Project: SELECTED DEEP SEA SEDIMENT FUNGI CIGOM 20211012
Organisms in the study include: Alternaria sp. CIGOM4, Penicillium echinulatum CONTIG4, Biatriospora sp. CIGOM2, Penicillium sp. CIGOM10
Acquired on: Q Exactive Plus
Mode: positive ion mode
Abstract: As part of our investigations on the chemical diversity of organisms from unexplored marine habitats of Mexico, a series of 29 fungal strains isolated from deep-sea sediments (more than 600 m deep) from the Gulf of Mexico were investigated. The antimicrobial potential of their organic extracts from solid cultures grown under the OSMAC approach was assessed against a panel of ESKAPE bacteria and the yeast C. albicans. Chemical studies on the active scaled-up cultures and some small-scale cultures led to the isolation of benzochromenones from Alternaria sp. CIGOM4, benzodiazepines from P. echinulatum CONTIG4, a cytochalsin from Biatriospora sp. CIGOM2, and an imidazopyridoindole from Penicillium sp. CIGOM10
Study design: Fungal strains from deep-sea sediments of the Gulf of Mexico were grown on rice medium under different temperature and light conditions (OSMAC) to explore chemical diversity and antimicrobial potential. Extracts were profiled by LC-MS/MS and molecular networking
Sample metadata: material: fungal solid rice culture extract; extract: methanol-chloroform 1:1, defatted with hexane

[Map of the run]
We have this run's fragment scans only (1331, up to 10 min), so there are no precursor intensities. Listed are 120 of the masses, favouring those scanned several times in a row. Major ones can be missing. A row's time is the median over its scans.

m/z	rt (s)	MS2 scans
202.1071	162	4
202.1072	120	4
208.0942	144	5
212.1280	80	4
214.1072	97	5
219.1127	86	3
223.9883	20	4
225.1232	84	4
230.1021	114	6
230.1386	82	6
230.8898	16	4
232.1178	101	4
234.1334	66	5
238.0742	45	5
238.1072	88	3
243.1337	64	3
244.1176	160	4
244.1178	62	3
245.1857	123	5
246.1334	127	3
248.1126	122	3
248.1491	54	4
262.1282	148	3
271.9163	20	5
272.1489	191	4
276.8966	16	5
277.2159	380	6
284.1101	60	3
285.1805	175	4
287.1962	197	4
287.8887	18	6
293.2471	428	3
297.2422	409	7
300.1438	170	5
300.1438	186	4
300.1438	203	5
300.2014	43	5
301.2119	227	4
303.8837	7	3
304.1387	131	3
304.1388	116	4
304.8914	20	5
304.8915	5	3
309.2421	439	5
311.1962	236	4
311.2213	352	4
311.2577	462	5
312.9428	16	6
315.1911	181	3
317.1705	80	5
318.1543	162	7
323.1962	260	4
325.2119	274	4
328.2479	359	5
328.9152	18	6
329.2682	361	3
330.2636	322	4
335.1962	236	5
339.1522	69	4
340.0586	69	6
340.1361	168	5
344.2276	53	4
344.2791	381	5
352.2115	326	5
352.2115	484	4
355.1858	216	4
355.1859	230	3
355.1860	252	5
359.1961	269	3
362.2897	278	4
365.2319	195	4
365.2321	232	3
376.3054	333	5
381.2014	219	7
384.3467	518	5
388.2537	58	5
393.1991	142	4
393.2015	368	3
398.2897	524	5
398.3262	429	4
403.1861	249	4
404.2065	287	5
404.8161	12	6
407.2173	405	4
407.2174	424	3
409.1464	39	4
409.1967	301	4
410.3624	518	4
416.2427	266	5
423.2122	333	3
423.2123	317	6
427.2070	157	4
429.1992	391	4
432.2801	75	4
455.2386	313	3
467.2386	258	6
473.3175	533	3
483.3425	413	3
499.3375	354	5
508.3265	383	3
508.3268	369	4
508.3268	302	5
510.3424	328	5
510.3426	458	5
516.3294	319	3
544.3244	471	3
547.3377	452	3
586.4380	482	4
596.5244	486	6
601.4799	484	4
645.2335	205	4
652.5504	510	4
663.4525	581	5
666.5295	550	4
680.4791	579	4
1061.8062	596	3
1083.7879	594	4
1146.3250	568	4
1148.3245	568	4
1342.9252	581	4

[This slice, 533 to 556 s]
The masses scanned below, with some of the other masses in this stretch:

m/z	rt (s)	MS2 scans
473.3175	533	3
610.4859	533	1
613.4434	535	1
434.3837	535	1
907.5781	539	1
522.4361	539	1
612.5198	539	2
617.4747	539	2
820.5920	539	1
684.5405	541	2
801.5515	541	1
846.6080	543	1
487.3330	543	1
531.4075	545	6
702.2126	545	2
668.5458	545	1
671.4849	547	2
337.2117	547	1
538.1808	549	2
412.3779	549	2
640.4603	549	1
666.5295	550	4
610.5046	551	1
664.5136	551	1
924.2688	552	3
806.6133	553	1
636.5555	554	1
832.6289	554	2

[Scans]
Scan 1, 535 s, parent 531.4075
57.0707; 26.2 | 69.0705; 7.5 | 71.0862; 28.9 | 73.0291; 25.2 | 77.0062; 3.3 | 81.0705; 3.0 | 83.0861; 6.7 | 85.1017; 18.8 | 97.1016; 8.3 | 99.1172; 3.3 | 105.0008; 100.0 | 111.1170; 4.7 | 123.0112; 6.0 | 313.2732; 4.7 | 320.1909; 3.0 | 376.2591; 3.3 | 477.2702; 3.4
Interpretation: [M+H]+ of C30H58O5S; probably CCCCCCCCCCCCOC(=O)CCSCCC(=O)OCCCCCCC(O)CCCCC or a near isomer. Likely class: Carboxylic acids and derivatives.
Peak assignments:
  57.0707 C4H9+
  69.0705 C5H9+
  71.0862 C5H11+
  73.0291 C3H5O2+
  83.0861 C6H11+
  85.1017 C6H13+
  97.1016 C7H13+
  105.0008 C3H5O2S+
  111.1170 C8H15+
  123.0112 C3H7O3S+

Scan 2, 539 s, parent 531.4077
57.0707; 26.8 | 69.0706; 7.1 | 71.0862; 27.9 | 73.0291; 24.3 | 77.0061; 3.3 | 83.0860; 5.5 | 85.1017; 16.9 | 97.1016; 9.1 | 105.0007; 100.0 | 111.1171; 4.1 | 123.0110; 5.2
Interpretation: [M+H]+ of C30H58O5S; probably CCCCCCCCCCCCOC(=O)CCSCCC(=O)OCCCCCCC(O)CCCCC or a near isomer. Likely class: Carboxylic acids and derivatives.
Peak assignments:
  57.0707 C4H9+
  69.0706 C5H9+
  71.0862 C5H11+
  73.0291 C3H5O2+
  83.0860 C6H11+
  85.1017 C6H13+
  97.1016 C7H13+
  105.0007 C3H5O2S+
  111.1171 C8H15+
  123.0110 C3H7O3S+

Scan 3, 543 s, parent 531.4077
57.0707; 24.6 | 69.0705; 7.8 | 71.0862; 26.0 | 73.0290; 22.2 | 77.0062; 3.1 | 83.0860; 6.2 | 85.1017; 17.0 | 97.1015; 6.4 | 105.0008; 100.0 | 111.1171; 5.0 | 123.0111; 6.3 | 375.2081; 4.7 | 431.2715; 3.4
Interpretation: [M+H]+ of C30H58O5S; probably CCCCCCCCCCCCOC(=O)CCSCCC(=O)OCCCCCCC(O)CCCCC or a near isomer.
Peak assignments:
  57.0707 C4H9+
  69.0705 C5H9+
  71.0862 C5H11+
  73.0290 C3H5O2+
  83.0860 C6H11+
  85.1017 C6H13+
  97.1015 C7H13+
  105.0008 C3H5O2S+
  111.1171 C8H15+
  123.0111 C3H7O3S+

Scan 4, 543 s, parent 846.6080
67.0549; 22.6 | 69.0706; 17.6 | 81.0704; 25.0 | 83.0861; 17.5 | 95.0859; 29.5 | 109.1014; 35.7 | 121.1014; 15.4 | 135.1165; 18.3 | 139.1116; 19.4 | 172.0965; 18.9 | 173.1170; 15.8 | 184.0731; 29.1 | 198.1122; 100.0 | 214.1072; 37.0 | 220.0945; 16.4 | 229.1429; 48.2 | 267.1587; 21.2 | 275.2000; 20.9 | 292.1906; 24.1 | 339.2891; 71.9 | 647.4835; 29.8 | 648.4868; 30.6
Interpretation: Low-mass fragments fit 139.1116 C9H15O+, 121.1014 C9H13+, 109.1014 C8H13+, 95.0859 C7H11+, 83.0861 C6H11+, 81.0704 C6H9+.

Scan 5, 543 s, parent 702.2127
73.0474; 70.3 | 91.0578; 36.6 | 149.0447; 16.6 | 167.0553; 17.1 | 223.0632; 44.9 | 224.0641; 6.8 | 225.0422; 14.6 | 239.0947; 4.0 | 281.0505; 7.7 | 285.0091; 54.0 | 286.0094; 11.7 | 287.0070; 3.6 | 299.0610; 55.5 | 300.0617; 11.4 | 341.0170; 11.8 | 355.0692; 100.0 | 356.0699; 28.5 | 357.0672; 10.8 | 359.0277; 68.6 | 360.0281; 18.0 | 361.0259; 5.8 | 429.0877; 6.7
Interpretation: Reads as siloxane background ion.

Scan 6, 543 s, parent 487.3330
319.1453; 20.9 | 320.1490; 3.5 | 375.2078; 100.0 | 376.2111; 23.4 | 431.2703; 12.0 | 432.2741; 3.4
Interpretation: Ion C30H48O3P+, likely [M+H]+ of C30H47O3P; structure open.

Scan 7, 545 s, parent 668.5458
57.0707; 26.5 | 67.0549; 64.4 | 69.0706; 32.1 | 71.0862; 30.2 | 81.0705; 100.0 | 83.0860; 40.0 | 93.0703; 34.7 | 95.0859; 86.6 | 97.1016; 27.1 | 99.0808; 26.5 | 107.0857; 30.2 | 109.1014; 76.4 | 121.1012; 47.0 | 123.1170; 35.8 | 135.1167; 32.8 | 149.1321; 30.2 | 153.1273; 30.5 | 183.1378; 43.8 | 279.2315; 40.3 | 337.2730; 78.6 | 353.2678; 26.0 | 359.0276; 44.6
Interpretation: Ion formula C39H74NO7+; adduct and structure open.
Peak assignments:
  57.0707 C4H9+
  67.0549 C5H7+
  69.0706 C5H9+
  71.0862 C5H11+
  81.0705 C6H9+
  83.0860 C6H11+
  93.0703 C7H9+
  95.0859 C7H11+
  97.1016 C7H13+
  99.0808 C6H11O+
  107.0857 C8H11+
  109.1014 C8H13+
  121.1012 C9H13+
  123.1170 C9H15+
  135.1167 C10H15+
  149.1321 C11H17+
  153.1273 C10H17O+
  183.1378 C11H19O2+
  279.2315 C18H31O2+

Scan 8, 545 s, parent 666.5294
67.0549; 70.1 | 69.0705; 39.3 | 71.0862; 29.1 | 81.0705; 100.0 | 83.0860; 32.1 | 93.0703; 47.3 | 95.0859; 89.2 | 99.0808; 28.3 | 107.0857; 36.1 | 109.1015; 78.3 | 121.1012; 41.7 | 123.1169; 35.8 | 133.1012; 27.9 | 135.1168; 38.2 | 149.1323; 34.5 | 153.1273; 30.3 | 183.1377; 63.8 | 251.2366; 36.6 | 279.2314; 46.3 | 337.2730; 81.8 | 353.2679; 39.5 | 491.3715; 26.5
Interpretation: Best ion formula, uncertain: C39H72NO7+.
Peak assignments:
  67.0549 C5H7+
  69.0705 C5H9+
  71.0862 C5H11+
  81.0705 C6H9+
  83.0860 C6H11+
  93.0703 C7H9+
  95.0859 C7H11+
  99.0808 C6H11O+
  107.0857 C8H11+
  109.1015 C8H13+
  121.1012 C9H13+
  123.1169 C9H15+
  133.1012 C10H13+
  135.1168 C10H15+
  149.1323 C11H17+
  153.1273 C10H17O+
  183.1377 C11H19O2+
  251.2366 C17H31O+
  279.2314 C18H31O2+

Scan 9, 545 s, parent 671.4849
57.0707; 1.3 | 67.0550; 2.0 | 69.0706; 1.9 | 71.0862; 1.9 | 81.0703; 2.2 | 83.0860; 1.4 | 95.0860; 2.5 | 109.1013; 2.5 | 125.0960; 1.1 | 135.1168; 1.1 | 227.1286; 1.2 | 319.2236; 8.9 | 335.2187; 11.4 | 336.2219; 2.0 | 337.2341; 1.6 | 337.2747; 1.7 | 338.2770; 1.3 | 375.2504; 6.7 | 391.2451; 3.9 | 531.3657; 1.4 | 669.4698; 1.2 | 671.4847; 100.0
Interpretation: Best ion formula, uncertain: C39H68NaO7+.

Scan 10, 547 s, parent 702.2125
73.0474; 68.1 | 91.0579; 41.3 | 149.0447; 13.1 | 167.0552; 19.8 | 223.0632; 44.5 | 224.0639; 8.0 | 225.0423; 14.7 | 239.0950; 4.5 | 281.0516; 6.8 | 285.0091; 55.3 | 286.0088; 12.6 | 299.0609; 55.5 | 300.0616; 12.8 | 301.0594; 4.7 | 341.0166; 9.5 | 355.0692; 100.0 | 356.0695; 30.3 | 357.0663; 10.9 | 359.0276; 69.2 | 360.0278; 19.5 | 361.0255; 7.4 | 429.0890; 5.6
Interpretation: Reads as siloxane background ion.

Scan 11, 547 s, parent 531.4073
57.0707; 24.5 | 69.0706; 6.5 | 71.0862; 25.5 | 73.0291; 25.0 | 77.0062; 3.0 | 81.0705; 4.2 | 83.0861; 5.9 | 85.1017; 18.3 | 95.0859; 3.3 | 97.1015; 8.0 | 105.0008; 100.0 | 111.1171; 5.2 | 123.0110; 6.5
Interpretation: [M+H]+ of C30H58O5S; probably CCCCCCCCCCCCOC(=O)CCSCCC(=O)OCCCCCCC(O)CCCCC or a near isomer. Likely class: Carboxylic acids and derivatives.
Peak assignments:
  57.0707 C4H9+
  69.0706 C5H9+
  71.0862 C5H11+
  73.0291 C3H5O2+
  81.0705 C6H9+
  83.0861 C6H11+
  85.1017 C6H13+
  97.1015 C7H13+
  105.0008 C3H5O2S+
  111.1171 C8H15+
  123.0110 C3H7O3S+

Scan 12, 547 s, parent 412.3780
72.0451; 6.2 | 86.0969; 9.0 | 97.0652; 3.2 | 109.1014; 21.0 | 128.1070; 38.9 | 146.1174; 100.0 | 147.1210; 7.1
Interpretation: Ion C25H50NO3+, likely [M+H]+ of C25H49NO3; structure open. Likely class: Fatty Acyls.
Peak assignments:
  72.0451 C3H6NO+
  86.0969 C5H12N+
  109.1014 C8H13+
  128.1070 C7H14NO+
  146.1174 C7H16NO2+

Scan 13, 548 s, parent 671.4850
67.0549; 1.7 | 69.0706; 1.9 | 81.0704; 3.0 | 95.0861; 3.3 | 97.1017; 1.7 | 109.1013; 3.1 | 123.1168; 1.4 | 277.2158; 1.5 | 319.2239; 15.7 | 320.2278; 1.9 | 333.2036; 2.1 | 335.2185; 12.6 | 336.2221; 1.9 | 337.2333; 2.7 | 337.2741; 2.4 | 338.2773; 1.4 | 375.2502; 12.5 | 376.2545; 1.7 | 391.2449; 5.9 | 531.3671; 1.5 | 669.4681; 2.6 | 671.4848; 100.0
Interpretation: Best ion formula, uncertain: C39H68NaO7+.

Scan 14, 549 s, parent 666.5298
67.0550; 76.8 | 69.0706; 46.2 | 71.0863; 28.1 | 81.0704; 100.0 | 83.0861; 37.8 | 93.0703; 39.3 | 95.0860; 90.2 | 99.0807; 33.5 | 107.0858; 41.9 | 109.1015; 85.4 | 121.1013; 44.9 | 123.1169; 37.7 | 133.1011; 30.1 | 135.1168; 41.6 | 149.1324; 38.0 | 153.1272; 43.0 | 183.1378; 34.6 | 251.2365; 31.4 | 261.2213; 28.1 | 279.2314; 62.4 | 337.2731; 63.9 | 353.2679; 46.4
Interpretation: Best ion formula, uncertain: C39H72NO7+.
Peak assignments:
  67.0550 C5H7+
  69.0706 C5H9+
  71.0863 C5H11+
  81.0704 C6H9+
  83.0861 C6H11+
  93.0703 C7H9+
  95.0860 C7H11+
  99.0807 C6H11O+
  107.0858 C8H11+
  109.1015 C8H13+
  121.1013 C9H13+
  123.1169 C9H15+
  133.1011 C10H13+
  135.1168 C10H15+
  149.1324 C11H17+
  153.1272 C10H17O+
  183.1378 C11H19O2+
  251.2365 C17H31O+
  261.2213 C18H29O+
  279.2314 C18H31O2+

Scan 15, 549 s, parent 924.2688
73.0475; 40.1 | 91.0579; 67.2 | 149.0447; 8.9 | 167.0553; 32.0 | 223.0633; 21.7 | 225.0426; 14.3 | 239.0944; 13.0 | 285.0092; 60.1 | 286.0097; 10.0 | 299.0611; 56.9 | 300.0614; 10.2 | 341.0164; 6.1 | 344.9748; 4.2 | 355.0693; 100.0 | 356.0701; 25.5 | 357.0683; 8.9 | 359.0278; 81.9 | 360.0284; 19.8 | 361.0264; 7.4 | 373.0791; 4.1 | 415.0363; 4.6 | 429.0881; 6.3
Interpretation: Reads as siloxane background ion.

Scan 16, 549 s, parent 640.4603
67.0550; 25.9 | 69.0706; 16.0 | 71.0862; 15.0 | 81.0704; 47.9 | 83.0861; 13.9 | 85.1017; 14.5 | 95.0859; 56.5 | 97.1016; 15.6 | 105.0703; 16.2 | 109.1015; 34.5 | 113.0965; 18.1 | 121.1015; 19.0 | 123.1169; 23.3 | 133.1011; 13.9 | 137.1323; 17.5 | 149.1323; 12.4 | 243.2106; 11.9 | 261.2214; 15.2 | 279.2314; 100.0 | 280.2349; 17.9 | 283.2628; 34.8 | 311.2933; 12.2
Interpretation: Low-mass fragments fit 137.1323 C10H17+, 133.1011 C10H13+, 123.1169 C9H15+, 121.1015 C9H13+, 113.0965 C7H13O+, 109.1015 C8H13+, 105.0703 C8H9+, 97.1016 C7H13+, 95.0859 C7H11+, 85.1017 C6H13+, 83.0861 C6H11+, 81.0704 C6H9+.

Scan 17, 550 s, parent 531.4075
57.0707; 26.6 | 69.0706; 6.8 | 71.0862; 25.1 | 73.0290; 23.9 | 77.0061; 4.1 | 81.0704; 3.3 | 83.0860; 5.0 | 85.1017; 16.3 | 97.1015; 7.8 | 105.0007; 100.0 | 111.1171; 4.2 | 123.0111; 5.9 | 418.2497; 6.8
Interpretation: [M+H]+ of C30H58O5S; probably CCCCCCCCCCCCOC(=O)CCSCCC(=O)OCCCCCCC(O)CCCCC or a near isomer. Likely class: Carboxylic acids and derivatives.
Peak assignments:
  57.0707 C4H9+
  69.0706 C5H9+
  71.0862 C5H11+
  73.0290 C3H5O2+
  77.0061 C2H5OS+
  83.0860 C6H11+
  85.1017 C6H13+
  97.1015 C7H13+
  105.0007 C3H5O2S+
  111.1171 C8H15+
  123.0111 C3H7O3S+

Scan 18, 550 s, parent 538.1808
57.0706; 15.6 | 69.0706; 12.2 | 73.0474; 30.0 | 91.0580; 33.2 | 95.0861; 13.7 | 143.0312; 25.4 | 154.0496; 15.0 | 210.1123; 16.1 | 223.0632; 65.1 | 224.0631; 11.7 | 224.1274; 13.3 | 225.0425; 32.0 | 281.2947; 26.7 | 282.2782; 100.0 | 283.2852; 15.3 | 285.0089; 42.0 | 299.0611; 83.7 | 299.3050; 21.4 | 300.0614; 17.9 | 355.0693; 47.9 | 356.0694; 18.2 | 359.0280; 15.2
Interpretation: Reads as siloxane background ion.

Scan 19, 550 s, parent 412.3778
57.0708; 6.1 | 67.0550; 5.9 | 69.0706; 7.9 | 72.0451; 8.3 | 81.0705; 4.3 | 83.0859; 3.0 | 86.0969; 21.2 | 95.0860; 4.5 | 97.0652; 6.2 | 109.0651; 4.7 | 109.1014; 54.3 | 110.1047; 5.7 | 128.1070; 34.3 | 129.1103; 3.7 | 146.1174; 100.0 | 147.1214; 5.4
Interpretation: Ion C25H50NO3+, likely [M+H]+ of C25H49NO3; structure open. Likely class: Fatty Acyls.
Peak assignments:
  57.0708 C4H9+
  67.0550 C5H7+
  69.0706 C5H9+
  72.0451 C3H6NO+
  81.0705 C6H9+
  86.0969 C5H12N+
  95.0860 C7H11+
  97.0652 C6H9O+
  109.0651 C7H9O+
  109.1014 C8H13+
  128.1070 C7H14NO+
  146.1174 C7H16NO2+

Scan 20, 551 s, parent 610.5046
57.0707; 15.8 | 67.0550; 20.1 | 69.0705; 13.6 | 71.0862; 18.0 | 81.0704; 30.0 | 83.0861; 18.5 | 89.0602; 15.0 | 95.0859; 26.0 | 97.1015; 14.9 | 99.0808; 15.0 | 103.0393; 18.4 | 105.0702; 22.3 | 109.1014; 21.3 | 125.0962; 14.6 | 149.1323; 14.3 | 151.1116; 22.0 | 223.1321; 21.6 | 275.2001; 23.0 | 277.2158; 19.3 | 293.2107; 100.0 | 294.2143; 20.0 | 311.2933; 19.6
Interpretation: Ion C36H68NO6+, likely [M+NH4]+ of C36H64O6; structure open. A better scan would help confirm this.
Peak assignments:
  57.0707 C4H9+
  67.0550 C5H7+
  69.0705 C5H9+
  71.0862 C5H11+
  81.0704 C6H9+
  83.0861 C6H11+
  95.0859 C7H11+
  97.1015 C7H13+
  99.0808 C6H11O+
  103.0393 C4H7O3+
  105.0702 C8H9+
  109.1014 C8H13+
  125.0962 C8H13O+
  149.1323 C11H17+
  151.1116 C10H15O+
  277.2158 C18H29O2+

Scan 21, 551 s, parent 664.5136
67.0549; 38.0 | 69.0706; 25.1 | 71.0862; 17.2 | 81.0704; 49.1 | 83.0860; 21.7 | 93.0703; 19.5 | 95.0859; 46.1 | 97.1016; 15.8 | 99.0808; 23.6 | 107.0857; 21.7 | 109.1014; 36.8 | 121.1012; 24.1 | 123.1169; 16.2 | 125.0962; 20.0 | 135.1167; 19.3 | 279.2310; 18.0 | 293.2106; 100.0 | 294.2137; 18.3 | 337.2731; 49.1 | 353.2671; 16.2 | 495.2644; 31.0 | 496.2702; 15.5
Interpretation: Low-mass fragments fit 135.1167 C10H15+, 125.0962 C8H13O+, 123.1169 C9H15+, 121.1012 C9H13+, 109.1014 C8H13+, 107.0857 C8H11+, 99.0808 C6H11O+, 97.1016 C7H13+, 95.0859 C7H11+, 93.0703 C7H9+, 83.0860 C6H11+, 81.0704 C6H9+.

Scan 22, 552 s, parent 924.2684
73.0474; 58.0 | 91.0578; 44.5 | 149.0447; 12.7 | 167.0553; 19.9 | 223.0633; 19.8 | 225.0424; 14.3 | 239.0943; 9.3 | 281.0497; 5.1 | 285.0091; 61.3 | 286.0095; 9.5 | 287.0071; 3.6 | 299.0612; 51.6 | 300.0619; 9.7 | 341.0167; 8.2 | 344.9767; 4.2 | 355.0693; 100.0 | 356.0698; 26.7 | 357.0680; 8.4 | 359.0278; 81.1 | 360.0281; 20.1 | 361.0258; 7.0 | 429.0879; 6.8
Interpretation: Reads as siloxane background ion.

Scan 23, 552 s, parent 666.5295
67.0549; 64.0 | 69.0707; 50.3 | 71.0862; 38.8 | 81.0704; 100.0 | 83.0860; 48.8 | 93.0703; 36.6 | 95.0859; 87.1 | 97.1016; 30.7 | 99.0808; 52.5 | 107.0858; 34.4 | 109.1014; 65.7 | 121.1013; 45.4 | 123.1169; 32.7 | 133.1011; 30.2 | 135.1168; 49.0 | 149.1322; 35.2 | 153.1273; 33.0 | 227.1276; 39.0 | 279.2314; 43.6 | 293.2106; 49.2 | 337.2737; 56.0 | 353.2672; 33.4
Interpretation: Best ion formula, uncertain: C39H72NO7+.
Peak assignments:
  67.0549 C5H7+
  69.0707 C5H9+
  71.0862 C5H11+
  81.0704 C6H9+
  83.0860 C6H11+
  93.0703 C7H9+
  95.0859 C7H11+
  97.1016 C7H13+
  99.0808 C6H11O+
  107.0858 C8H11+
  109.1014 C8H13+
  121.1013 C9H13+
  123.1169 C9H15+
  133.1011 C10H13+
  135.1168 C10H15+
  149.1322 C11H17+
  153.1273 C10H17O+
  227.1276 C12H19O4+
  337.2737 C21H37O3+

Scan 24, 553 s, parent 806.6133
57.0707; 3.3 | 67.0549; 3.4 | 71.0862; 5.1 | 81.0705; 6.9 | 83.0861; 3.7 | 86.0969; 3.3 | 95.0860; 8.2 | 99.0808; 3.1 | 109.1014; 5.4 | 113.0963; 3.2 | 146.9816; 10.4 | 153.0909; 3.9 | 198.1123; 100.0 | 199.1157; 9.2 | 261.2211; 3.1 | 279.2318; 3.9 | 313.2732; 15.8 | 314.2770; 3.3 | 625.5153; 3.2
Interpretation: Low-mass fragments fit 109.1014 C8H13+, 95.0860 C7H11+, 81.0705 C6H9+.

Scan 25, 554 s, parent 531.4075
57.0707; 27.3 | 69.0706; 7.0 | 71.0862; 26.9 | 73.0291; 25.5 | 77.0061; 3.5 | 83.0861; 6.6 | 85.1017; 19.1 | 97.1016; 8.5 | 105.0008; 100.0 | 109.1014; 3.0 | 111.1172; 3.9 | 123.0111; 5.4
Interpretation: [M+H]+ of C30H58O5S; probably CCCCCCCCCCCCOC(=O)CCSCCC(=O)OCCCCCCC(O)CCCCC or a near isomer. Likely class: Carboxylic acids and derivatives.
Peak assignments:
  57.0707 C4H9+
  69.0706 C5H9+
  71.0862 C5H11+
  73.0291 C3H5O2+
  83.0861 C6H11+
  85.1017 C6H13+
  97.1016 C7H13+
  105.0008 C3H5O2S+
  123.0111 C3H7O3S+

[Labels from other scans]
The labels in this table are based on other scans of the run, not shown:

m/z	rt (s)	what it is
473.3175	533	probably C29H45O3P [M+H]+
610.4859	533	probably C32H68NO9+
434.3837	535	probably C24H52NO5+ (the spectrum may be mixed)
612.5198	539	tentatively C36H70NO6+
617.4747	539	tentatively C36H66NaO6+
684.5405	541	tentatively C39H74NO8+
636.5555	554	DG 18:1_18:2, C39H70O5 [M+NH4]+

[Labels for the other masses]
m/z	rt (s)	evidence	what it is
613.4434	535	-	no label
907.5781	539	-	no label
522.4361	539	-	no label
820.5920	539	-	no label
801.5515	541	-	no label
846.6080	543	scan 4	no label
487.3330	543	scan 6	probably C30H47O3P [M+H]+
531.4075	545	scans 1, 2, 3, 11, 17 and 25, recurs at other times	likely CCCCCCCCCCCCOC(=O)CCSCCC(=O)OCCCCCCC(O)CCCCC or an isomer, C30H58O5S [M+H]+, usually a lab contaminant (perhaps background, or a peak's tail)
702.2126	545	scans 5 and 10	probably a siloxane background ion
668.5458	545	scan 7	C39H74NO7+
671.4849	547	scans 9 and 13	tentatively C39H68NaO7+
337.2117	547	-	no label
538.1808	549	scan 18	probably a siloxane background ion
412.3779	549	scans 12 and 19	probably C25H49NO3 [M+H]+
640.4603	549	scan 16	no label
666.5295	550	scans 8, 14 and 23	tentatively C39H72NO7+
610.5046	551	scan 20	probably C36H64O6 [M+NH4]+
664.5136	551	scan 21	no label
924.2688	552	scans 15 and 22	probably a siloxane background ion
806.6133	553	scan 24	no label
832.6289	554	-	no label